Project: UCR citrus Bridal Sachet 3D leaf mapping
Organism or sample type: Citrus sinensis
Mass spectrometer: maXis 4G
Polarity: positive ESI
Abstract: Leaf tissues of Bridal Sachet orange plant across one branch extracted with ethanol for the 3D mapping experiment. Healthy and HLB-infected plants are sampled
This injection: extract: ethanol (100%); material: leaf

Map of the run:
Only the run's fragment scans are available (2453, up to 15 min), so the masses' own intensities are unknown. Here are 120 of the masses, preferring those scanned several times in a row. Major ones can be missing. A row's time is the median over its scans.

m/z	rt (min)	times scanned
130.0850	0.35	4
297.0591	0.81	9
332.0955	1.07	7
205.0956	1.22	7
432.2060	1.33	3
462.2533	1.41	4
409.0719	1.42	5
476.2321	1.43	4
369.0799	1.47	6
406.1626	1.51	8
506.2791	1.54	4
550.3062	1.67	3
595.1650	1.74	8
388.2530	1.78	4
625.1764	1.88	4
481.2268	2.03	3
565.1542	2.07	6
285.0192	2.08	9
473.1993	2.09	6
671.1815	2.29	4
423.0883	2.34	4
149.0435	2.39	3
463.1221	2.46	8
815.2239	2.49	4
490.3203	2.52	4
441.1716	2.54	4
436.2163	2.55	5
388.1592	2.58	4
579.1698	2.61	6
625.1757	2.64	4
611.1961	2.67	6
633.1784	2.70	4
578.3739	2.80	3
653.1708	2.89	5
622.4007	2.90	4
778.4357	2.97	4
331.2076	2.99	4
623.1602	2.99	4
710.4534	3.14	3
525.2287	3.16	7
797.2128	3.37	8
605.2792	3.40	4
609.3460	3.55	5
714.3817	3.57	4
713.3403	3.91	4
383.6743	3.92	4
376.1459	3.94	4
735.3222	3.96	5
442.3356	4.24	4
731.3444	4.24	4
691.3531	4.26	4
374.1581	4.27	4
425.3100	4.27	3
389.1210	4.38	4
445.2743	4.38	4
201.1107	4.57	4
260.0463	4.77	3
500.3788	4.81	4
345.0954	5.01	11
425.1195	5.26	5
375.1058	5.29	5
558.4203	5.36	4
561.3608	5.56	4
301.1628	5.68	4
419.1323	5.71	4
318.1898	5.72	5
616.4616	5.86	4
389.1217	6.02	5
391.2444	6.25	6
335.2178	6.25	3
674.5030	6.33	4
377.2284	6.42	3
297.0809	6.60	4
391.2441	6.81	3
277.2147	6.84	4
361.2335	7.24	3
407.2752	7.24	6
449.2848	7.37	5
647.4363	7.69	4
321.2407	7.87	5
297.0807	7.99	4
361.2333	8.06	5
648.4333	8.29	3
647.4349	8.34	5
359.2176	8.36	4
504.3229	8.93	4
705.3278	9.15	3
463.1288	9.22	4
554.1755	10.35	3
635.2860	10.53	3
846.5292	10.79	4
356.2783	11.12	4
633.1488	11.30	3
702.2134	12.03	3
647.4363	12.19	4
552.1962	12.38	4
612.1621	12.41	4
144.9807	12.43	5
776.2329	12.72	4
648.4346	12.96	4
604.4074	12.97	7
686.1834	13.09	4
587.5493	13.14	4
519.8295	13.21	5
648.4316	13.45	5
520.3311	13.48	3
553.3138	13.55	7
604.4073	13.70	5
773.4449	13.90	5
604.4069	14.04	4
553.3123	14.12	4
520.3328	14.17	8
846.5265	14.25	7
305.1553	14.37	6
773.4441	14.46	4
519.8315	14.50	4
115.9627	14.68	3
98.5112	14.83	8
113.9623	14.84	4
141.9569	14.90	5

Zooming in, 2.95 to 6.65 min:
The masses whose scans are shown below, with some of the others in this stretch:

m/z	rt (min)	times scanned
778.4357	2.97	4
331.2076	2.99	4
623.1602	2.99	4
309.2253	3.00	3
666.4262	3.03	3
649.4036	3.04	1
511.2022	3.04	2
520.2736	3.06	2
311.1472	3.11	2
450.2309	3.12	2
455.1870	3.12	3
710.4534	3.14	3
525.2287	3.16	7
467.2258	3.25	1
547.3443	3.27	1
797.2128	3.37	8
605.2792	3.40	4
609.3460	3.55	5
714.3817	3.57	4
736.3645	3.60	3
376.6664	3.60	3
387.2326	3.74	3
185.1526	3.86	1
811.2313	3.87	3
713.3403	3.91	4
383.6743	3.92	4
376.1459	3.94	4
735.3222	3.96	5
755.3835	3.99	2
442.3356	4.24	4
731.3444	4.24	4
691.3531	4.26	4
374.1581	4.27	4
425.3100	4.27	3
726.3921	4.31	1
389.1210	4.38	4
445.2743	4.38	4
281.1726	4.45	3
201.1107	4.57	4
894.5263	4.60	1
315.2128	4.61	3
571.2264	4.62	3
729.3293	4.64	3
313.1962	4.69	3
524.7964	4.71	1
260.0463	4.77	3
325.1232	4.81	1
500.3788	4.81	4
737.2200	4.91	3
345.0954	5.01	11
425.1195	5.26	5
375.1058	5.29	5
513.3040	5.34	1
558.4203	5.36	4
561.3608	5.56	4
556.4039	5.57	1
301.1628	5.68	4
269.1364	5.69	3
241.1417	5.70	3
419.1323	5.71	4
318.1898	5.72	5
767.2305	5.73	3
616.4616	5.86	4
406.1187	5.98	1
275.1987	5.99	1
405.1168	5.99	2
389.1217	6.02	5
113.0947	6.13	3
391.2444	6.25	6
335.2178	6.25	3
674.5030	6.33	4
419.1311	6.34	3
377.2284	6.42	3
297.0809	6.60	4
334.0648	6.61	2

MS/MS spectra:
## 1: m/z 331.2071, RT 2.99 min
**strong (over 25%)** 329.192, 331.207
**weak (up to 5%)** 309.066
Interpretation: The ion is C15H32NaO6+. Another ion of the same compound would help confirm this.

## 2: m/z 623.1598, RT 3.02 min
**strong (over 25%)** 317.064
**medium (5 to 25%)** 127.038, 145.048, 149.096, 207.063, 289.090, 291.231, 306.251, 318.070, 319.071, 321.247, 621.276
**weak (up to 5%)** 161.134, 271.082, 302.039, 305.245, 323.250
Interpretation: Tentatively COc1cc(-c2oc3cc(O)cc(O)c3c(=O)c2OC2OC(COC(=O)CC(C)(O)CC(=O)O)C(O)C(O)C2O)ccc1O or a related isomer (C28H30O16, [M+H]+).
Peaks: 127.038 = C6H7O3+; 145.048 = C6H9O4+; 149.096 = C10H13O+; 207.063 = C11H11O4+; 271.082 = C12H15O7+; 289.090 = C12H17O8+; 317.064 = C16H13O7+

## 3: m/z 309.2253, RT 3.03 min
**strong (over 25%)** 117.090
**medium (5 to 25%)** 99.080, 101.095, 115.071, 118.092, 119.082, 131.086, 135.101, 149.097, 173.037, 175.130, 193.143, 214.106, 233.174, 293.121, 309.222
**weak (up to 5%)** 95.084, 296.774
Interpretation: Likely formula C15H32O6 ([M+H]+, ion C15H33O6+). A better scan would help confirm this.
Structure candidates for C15H32O6 [M+H]+, most likely first: PPG (5), CC(O)COC(C)COC(C)COC(C)COC(C)CO, p=0.22; CC(O)COC(C)COCC(C)OCC(C)OCC(C)O, p=0.03; not listed, p=0.75
Peaks: 95.084 = C7H11+; 99.080 = C6H11O+; 101.095 = C6H13O+; 117.090 = C6H13O2+ (C9H20O4 lost); 131.086 = C10H11+; 135.101 = C6H15O3+ (C9H18O3 lost); 149.097 = C10H13O+; 193.143 = C9H21O4+ (C6H12O2 lost); 233.174 = C12H25O4+ (C3H8O2 lost)

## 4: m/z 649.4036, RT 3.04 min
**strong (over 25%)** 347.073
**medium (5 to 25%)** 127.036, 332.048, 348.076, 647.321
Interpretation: Best ion formula, uncertain: C29H61O15+. Another ion of the same compound would help confirm this.

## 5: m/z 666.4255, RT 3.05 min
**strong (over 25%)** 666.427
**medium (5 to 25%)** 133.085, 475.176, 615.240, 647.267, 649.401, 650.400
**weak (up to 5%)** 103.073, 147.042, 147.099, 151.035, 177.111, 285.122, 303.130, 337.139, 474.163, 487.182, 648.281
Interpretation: Best ion formula, uncertain: C29H64NO15+. A better scan would help confirm this.

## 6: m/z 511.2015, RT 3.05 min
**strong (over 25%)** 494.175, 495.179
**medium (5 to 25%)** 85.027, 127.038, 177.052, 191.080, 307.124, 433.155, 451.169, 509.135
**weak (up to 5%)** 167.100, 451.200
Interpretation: Mass differences fit NH3 to 494.175. Ranked ion formulas (unconfirmed): C22H31N4O10+, score 0.26; C26H31N4O5S+, score 0.18.

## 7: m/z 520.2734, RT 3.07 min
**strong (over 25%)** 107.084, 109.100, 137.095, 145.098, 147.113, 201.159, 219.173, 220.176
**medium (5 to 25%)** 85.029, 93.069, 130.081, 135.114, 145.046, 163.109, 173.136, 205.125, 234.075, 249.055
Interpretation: Best ion formula, uncertain: C24H42NO11+. A better scan would help confirm this.

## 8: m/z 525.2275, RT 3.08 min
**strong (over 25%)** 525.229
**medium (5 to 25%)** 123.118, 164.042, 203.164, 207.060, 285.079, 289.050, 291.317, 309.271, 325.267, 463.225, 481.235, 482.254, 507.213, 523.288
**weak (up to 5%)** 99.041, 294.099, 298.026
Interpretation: Best ion formula, uncertain: C24H38NaO11+. A better scan would help confirm this.
Peaks: 99.041 = C3H8NaO2+; 203.164 = C11H23O3+; 285.079 = C9H17O10+; 289.050 = C9H14NaO9+; 463.225 = C23H36NaO8+ (CH2O3 lost); 481.235 = C23H38NaO9+ (CO2 lost); 525.229 = C24H38NaO11+ precursor

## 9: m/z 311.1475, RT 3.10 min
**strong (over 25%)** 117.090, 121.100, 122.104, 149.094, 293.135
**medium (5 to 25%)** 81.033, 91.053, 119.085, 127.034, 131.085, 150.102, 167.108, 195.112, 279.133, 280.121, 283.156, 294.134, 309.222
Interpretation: Likely formula C16H22O6 ([M+H]+, ion C16H23O6+).
Peaks: 81.033 = C5H5O+; 91.053 = C7H7+; 117.090 = C6H13O2+ (C10H10O4 lost); 119.085 = C9H11+ (C7H12O6 lost); 121.100 = C9H13+ (C7H10O6 lost); 131.085 = C10H11+ (C6H12O6 lost); 149.094 = C10H13O+ (C6H10O5 lost); 167.108 = C10H15O2+ (C6H8O4 lost); 283.156 = C15H23O5+ (CO lost); 293.135 = C16H21O5+ (H2O lost)

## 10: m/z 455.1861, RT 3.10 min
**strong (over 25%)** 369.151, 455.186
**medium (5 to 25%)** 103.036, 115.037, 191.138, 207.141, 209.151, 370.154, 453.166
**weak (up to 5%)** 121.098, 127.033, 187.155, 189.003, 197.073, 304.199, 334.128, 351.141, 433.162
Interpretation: Likely formula C20H32O10 ([M+Na]+, ion C20H32NaO10+). A better scan would help confirm this.
Peaks: 189.003 = C6H5O7+; 209.151 = C11H22NaO2+; 455.186 = C20H32NaO10+ precursor

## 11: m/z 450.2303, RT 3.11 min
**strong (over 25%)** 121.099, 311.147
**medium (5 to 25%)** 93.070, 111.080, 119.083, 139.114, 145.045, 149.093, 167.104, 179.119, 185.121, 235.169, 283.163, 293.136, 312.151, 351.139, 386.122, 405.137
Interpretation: Comes out with scan 10, and together they fit one molecule, C20H32O10, as [M+Na]+ there and [M+NH4]+ here. The ion is then C20H36NO10+.

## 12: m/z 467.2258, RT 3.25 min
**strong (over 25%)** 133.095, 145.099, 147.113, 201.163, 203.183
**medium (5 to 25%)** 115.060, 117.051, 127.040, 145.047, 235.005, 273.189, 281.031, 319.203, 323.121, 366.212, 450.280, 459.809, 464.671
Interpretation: Best ion formula, uncertain: C24H35O9+. A better scan would help confirm this. Much of the strong signal is not assigned to this ion.

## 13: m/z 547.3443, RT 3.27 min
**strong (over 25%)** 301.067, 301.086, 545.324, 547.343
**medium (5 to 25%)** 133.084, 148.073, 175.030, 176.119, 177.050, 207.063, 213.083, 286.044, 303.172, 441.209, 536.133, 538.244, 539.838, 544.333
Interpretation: Best ion formula, uncertain: C26H52NaO10+. Another ion of the same compound would help confirm this.

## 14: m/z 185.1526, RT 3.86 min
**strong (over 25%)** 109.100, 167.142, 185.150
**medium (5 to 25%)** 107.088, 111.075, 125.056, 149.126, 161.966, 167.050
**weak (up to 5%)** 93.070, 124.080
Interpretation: Likely formula C11H20O2 ([M+H]+, ion C11H21O2+). A better scan would help confirm this.
Structure candidates for C11H20O2 [M+H]+, most likely first: CCCCCCC1(C)CCC(=O)O1, p=0.20; delta-Undecalactone, CCCCCCC1CCCC(=O)O1, p=0.09; gamma-Undecalactone, CCCCCCCC1CCC(=O)O1, p=0.08; not listed, p=0.63
Peaks: 93.070 = C7H9+; 109.100 = C8H13+ (C3H8O2 lost); 167.142 = C11H19O+ (H2O lost)

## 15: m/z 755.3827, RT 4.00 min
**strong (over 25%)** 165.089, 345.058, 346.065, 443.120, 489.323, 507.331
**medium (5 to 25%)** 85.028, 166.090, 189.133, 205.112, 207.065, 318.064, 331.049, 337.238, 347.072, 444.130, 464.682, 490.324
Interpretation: Low-mass fragments fit 85.028 C4H5O2+.

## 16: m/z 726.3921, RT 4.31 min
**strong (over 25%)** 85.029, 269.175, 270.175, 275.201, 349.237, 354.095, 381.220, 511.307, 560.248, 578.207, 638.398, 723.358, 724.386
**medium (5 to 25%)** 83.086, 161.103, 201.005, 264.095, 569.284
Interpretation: Low-mass fragments fit 85.029 C4H5O2+, 83.086 C6H11+.

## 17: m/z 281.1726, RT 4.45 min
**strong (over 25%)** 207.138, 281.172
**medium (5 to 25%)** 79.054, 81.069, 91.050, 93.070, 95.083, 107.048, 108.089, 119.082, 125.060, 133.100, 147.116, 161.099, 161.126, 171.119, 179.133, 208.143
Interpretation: Best ion formula, uncertain: C16H25O4+.

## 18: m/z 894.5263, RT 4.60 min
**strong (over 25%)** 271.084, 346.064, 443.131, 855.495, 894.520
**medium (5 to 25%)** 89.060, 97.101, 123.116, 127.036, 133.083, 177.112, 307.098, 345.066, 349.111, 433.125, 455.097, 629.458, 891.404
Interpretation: Low-mass fragments fit 97.101 C7H13+, 89.060 C4H9O2+.

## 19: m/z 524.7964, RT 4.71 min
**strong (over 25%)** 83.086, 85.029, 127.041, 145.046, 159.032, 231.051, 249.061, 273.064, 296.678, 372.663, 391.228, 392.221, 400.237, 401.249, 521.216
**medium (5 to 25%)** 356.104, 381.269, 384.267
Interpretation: Low-mass fragments fit 85.029 C4H5O2+, 83.086 C6H11+.

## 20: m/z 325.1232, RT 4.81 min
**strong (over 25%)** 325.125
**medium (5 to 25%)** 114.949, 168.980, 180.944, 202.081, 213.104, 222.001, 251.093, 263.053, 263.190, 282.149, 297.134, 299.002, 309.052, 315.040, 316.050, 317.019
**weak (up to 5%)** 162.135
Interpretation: The ion is C14H22NaO7+. Another ion of the same compound would help confirm this.

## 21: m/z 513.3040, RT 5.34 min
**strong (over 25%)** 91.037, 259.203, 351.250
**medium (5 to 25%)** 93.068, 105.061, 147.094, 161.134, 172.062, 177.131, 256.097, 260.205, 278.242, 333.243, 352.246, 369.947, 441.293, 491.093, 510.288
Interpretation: Best ion formula, uncertain: C27H45O9+.

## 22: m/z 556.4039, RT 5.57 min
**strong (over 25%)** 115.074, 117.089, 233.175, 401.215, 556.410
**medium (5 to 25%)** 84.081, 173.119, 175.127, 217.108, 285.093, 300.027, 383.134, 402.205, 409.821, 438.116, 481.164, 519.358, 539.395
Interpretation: Low-mass fragments fit 84.081 C5H10N+.

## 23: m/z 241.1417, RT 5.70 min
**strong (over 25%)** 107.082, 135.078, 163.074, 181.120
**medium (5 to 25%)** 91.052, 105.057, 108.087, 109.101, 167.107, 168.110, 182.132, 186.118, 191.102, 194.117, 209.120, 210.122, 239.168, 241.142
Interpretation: The ion is C13H21O4+. A better scan would help confirm this.
Peaks: 109.101 = C8H13+ (C5H8O4 lost); 163.074 = C10H11O2+; 167.107 = C10H15O2+ (C3H6O2 lost); 181.120 = C11H17O2+ (C2H4O2 lost); 241.142 = C13H21O4+ precursor

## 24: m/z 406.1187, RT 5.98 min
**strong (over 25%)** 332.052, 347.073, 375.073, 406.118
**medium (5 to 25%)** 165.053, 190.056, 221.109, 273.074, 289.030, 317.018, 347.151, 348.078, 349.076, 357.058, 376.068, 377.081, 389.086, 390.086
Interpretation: Best ion formula, uncertain: C20H21O9+. What was isolated is the M+1 isotope of that ion.

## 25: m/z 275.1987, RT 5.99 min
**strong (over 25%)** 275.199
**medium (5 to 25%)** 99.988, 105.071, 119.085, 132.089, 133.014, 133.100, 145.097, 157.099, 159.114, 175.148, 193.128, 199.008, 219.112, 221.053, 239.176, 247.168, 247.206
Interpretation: The ion is C18H27O2+. A better scan would help confirm this.

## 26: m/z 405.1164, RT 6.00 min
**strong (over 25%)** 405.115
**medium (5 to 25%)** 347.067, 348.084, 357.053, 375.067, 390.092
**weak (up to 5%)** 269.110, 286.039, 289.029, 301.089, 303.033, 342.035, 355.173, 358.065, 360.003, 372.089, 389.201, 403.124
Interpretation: Best ion formula, uncertain: C20H21O9+.

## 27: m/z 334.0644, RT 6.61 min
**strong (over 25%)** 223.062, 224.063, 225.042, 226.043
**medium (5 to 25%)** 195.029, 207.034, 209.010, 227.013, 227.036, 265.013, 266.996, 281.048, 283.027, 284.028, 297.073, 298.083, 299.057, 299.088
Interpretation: Reads as siloxane background ion.

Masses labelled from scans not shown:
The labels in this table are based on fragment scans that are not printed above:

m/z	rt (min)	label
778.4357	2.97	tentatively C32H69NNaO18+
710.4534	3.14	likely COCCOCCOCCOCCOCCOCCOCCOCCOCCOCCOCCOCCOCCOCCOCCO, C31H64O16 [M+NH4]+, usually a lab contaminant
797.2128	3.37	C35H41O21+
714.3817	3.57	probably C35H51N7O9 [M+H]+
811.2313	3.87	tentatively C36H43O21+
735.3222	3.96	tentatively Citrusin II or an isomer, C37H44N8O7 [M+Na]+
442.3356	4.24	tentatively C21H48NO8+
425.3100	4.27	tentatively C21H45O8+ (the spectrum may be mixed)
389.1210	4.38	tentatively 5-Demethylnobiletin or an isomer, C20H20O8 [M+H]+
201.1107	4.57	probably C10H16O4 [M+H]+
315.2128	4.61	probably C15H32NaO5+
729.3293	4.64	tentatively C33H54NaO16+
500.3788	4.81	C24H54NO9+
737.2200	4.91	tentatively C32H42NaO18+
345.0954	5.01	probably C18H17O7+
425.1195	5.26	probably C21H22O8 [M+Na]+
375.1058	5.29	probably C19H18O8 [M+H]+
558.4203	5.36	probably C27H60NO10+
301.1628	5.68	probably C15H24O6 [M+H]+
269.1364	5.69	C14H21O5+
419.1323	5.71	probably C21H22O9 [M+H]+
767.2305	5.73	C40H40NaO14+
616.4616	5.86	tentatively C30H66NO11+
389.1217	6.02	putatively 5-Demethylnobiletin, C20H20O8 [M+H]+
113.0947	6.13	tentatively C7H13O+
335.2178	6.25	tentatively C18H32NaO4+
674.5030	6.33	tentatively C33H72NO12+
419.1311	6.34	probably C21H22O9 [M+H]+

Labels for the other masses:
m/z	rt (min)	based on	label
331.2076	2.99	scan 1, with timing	probably [M+Na]+ of the molecule that gives 309.2253 (C15H32O6)
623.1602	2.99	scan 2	tentatively COc1cc(-c2oc3cc(O)cc(O)c3c(=O)c2OC2OC(COC(=O)CC(C)(O)CC(=O)O)C(O)C(O)C2O)ccc1O or an isomer, C28H30O16 [M+H]+
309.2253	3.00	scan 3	probably C15H32O6 [M+H]+
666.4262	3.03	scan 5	tentatively C29H64NO15+, in a PEG-type series, so probably a contaminant
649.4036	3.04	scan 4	tentatively C29H61O15+
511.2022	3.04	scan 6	unknown
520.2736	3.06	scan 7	tentatively C24H42NO11+
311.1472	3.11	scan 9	probably C16H22O6 [M+H]+
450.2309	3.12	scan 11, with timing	probably [M+NH4]+ of the molecule that gives 455.1870 (C20H32O10)
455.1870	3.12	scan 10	probably C20H32O10 [M+Na]+
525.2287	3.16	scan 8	tentatively C24H38NaO11+
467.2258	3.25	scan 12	tentatively C24H35O9+ (the spectrum may be mixed)
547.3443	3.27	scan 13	tentatively C26H52NaO10+
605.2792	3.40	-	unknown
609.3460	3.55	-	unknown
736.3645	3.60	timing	probably [M+Na]+ of the molecule that gives 714.3817 (C35H51N7O9)
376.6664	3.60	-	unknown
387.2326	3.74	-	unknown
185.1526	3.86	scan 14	probably C11H20O2 [M+H]+
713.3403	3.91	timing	probably [M+H]+ of the molecule that gives 735.3222 (tentatively Citrusin II or an isomer)
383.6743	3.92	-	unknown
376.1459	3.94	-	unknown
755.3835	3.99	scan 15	unknown
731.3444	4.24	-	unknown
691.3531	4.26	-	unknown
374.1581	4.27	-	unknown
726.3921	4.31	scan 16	unknown
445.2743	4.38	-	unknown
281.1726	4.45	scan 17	tentatively C16H25O4+
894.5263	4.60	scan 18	unknown
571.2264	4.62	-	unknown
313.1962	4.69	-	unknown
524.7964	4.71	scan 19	unknown
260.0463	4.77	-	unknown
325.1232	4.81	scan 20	probably C14H22NaO7+
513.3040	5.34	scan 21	tentatively C27H45O9+
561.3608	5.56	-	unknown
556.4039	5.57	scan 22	unknown
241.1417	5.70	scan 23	probably C13H21O4+
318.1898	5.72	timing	probably [M+NH4]+ of the molecule that gives 301.1628 (C15H24O6)
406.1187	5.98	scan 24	perhaps an isotope peak of C20H21O9+
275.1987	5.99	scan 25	probably C18H27O2+
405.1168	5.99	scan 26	tentatively C20H21O9+
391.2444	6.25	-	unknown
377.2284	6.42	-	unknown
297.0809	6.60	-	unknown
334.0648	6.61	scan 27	probably a siloxane background ion

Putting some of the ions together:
- At 3.00 min, 2 masses probably come from one molecule, C15H32O6: 309.2253 [M+H]+ and 331.2076 [M+Na]+.
- At 3.12 min, 2 masses probably come from one molecule, C20H32O10: 455.1870 [M+Na]+ and 450.2309 [M+NH4]+.
- At 3.57 min, 2 masses probably come from one molecule, C35H51N7O9: 714.3817 [M+H]+ and 736.3645 [M+Na]+.
- At 3.96 min, 2 masses probably come from one molecule, tentatively Citrusin II or an isomer (C37H44N8O7): 735.3222 [M+Na]+ and 713.3403 [M+H]+.
- At 5.68 min, 2 masses probably come from one molecule, C15H24O6: 301.1628 [M+H]+ and 318.1898 [M+NH4]+.